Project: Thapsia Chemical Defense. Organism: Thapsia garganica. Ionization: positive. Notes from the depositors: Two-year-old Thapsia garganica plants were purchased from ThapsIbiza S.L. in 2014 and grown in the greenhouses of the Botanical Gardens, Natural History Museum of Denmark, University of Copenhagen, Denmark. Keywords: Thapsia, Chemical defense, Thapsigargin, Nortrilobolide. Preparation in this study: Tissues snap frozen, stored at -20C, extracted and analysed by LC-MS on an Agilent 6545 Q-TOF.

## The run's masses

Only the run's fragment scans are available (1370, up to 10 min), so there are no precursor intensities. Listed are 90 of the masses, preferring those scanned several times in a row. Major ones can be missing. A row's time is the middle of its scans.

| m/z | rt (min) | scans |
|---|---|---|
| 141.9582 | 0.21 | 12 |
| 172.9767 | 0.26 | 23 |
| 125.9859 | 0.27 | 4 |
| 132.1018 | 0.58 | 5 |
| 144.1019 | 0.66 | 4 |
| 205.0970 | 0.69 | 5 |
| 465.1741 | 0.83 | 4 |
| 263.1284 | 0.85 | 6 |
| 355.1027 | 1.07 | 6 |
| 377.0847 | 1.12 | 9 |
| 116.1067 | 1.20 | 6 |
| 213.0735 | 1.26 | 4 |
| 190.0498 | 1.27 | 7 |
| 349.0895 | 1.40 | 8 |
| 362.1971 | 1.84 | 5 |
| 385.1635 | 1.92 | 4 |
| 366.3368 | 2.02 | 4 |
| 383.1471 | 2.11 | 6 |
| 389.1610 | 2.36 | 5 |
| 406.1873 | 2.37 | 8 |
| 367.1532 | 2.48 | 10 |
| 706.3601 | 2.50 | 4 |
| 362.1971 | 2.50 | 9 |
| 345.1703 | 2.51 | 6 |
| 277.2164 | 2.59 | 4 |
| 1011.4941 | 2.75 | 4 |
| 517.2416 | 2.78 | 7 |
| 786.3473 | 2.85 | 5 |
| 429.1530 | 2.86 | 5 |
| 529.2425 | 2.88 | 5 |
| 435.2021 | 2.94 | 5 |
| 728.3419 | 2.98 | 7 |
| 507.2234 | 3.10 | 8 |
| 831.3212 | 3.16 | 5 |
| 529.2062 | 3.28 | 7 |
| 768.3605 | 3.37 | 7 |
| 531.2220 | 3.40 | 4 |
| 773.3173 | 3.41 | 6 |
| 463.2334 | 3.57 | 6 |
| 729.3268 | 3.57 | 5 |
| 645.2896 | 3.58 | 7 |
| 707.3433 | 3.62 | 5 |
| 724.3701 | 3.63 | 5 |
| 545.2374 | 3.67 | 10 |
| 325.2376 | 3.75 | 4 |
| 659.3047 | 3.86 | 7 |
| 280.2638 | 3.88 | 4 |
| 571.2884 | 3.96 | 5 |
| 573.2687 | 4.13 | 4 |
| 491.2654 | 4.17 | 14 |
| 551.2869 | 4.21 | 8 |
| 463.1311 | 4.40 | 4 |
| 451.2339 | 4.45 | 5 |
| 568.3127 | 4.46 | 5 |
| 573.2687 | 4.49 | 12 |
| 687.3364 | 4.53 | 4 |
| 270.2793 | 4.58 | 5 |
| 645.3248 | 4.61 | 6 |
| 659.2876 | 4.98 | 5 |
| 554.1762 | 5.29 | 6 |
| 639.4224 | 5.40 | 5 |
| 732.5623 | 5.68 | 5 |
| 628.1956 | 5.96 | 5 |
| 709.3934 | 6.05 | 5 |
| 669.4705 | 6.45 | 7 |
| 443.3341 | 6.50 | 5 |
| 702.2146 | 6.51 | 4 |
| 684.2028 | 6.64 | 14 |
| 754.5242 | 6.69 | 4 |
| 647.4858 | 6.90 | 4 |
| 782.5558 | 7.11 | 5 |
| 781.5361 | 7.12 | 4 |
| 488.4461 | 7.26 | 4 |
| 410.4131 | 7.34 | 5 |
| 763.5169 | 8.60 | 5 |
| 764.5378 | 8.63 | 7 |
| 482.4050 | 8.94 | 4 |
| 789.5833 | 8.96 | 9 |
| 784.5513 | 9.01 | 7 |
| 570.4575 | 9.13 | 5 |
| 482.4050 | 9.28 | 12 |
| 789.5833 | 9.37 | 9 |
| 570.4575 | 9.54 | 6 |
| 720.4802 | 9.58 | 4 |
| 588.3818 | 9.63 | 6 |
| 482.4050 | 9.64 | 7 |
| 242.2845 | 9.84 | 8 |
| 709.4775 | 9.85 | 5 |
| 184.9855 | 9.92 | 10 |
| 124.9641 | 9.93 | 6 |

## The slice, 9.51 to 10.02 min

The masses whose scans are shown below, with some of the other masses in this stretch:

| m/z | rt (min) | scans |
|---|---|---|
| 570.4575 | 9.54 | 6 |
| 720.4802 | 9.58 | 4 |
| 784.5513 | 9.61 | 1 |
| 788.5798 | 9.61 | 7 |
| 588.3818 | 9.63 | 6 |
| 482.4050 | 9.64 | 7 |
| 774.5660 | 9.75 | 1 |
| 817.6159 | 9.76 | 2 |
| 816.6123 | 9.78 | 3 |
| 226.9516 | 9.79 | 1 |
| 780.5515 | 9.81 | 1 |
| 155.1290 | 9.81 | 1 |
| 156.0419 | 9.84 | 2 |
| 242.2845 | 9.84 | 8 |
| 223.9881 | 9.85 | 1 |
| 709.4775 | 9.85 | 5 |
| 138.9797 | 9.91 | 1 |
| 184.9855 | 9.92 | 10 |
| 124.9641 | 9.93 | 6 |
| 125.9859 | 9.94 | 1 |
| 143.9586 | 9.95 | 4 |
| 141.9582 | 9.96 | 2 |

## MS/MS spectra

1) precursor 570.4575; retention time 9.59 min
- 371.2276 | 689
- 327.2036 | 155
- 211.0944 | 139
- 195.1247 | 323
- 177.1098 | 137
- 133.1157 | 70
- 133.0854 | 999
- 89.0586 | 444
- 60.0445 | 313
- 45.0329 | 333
Tentative composition C29H64NO9+.
Assigned peaks: 371.2276 C16H35O9+; 211.0944 C11H15O4+; 195.1247 C11H17NO2+•; 133.0854 C6H13O3+; 89.0586 C4H9O2+; 45.0329 C2H5O+

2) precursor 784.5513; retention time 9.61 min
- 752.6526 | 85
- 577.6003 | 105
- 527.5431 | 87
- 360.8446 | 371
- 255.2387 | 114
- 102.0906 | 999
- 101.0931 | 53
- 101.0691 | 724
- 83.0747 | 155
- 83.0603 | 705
Tentative composition C43H79NO9P+. A better scan would help confirm this.

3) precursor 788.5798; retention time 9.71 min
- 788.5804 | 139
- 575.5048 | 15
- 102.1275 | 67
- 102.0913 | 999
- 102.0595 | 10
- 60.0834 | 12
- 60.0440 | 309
By mass alone: 102.1275 C6H16N+, 60.0440 C2H6NO+. No formula scored well. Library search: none.

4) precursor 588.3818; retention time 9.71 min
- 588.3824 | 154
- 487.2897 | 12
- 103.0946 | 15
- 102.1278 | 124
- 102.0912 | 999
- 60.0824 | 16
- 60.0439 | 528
By mass alone: 102.1278 C6H16N+, 60.0439 C2H6NO+. No formula scored well. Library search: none.

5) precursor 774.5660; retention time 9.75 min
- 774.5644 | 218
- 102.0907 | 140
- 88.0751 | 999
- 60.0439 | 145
Probably PS 36:0, C42H82NO10P, as [M+H-H2O]+. A better scan would help confirm this.
Assigned peaks: 774.5644 C42H81NO9P+ precursor; 102.0907 C5H12NO+; 88.0751 C4H10NO+; 60.0439 C2H6NO+

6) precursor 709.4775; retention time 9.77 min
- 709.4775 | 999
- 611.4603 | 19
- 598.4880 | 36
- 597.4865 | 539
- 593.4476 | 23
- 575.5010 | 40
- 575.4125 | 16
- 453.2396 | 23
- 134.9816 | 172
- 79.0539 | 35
The ion is C38H71NaO8P+.

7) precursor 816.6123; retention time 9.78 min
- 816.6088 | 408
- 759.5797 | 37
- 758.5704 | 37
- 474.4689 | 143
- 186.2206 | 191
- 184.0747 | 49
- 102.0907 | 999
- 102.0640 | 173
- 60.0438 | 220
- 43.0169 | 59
By mass alone: 60.0438 C2H6NO+, 43.0169 C2H3O+. No formula scored well. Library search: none.

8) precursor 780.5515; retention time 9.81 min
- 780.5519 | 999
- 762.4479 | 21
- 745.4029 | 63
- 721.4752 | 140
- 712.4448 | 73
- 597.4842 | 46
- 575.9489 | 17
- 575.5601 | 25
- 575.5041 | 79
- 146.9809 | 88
Probably PC 34:2, C42H80NO8P, as [M+Na]+.
Assigned peaks: 780.5519 C42H80NNaO8P+ precursor; 721.4752 C39H71NaO8P+; 575.5041 C37H67O4+; 146.9809 C2H5NaO4P+

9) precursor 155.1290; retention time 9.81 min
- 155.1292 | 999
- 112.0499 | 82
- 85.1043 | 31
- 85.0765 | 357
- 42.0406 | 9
C7H15N4+; most likely C7H14N4 as [M+H]+. No structure assigned.
Assigned peaks: 155.1292 C7H15N4+ precursor; 85.0765 C4H9N2+

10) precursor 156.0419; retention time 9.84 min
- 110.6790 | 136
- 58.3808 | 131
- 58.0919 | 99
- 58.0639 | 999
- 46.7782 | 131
C3H11NO4P+; most likely C3H10NO4P as [M+H]+. No structure assigned. A better scan would help confirm this.
Assigned peaks: 58.0639 C3H8N+
Structure candidates for C3H10NO4P [M+H]+, most likely first: N-Methylethanolamine phosphate, CNCCOP(=O)(O)O (0.34); 1-aminopropan-2-yl phosphate, CC(CN)OP(=O)(O)O (0.04); not listed (0.62)

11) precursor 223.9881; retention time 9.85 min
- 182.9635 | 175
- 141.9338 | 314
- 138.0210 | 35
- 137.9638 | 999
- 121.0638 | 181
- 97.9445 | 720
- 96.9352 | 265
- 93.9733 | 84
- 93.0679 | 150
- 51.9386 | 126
Likely inorganic or metal-containing ion.

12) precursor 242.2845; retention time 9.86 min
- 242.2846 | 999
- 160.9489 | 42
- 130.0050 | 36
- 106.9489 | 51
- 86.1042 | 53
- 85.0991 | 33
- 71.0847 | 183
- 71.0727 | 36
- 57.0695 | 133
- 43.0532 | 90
The ion is C16H36N+. A better scan would help confirm this.
Assigned peaks: 242.2846 C16H36N+ precursor; 71.0847 C5H11+; 57.0695 C4H9+; 43.0532 C3H7+

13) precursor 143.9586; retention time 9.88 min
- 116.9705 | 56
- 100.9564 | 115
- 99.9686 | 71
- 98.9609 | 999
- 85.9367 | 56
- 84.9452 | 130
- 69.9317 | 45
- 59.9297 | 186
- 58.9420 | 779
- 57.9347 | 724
Likely inorganic or metal-containing ion.

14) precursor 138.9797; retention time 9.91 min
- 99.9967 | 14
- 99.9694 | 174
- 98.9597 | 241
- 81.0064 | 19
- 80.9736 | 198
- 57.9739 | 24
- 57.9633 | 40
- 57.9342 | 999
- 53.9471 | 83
Likely inorganic or metal-containing ion.

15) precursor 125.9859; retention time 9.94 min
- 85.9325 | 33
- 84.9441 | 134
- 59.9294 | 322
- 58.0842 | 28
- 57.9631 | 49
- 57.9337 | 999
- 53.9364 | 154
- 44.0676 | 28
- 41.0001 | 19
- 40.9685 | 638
Likely inorganic or metal-containing ion.

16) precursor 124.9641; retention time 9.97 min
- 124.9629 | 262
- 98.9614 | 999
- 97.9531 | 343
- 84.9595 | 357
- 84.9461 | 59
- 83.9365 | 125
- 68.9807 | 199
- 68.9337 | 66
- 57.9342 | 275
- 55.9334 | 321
Likely inorganic or metal-containing ion.

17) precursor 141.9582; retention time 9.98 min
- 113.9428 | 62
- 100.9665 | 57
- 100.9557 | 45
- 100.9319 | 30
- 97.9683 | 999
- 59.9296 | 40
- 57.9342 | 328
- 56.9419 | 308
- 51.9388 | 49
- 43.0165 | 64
Likely inorganic or metal-containing ion.

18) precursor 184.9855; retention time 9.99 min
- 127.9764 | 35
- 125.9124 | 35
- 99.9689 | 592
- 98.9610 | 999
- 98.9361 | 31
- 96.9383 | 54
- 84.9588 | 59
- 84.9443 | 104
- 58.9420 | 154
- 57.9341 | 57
Likely inorganic or metal-containing ion.

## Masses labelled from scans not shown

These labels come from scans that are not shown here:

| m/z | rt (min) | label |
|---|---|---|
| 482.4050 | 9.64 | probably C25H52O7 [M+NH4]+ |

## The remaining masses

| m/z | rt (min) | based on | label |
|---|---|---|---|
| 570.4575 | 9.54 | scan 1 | tentatively C29H64NO9+ |
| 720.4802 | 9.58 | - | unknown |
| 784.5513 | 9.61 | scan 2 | tentatively C43H79NO9P+ |
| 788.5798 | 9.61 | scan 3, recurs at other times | unknown (perhaps background, or a peak's tail) |
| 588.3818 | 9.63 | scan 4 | unknown |
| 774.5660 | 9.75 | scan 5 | likely PS 36:0, C42H82NO10P [M+H-H2O]+ |
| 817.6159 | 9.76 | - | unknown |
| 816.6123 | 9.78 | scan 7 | unknown |
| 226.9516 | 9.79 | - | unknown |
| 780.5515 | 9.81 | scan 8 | likely PC 34:2, C42H80NO8P [M+Na]+ |
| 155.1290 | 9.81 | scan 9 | probably C7H14N4 [M+H]+ |
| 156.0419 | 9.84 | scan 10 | probably C3H10NO4P [M+H]+ |
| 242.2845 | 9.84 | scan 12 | probably C16H36N+ |
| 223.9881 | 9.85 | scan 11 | probably an inorganic or metal-containing ion |
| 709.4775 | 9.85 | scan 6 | probably C38H71NaO8P+ |
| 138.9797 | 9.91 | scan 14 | probably an inorganic or metal-containing ion |
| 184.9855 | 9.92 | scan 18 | probably an inorganic or metal-containing ion |
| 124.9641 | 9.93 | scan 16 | probably an inorganic or metal-containing ion |
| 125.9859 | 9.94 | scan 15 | probably an inorganic or metal-containing ion |
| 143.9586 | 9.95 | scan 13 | probably an inorganic or metal-containing ion |
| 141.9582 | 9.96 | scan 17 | probably an inorganic or metal-containing ion |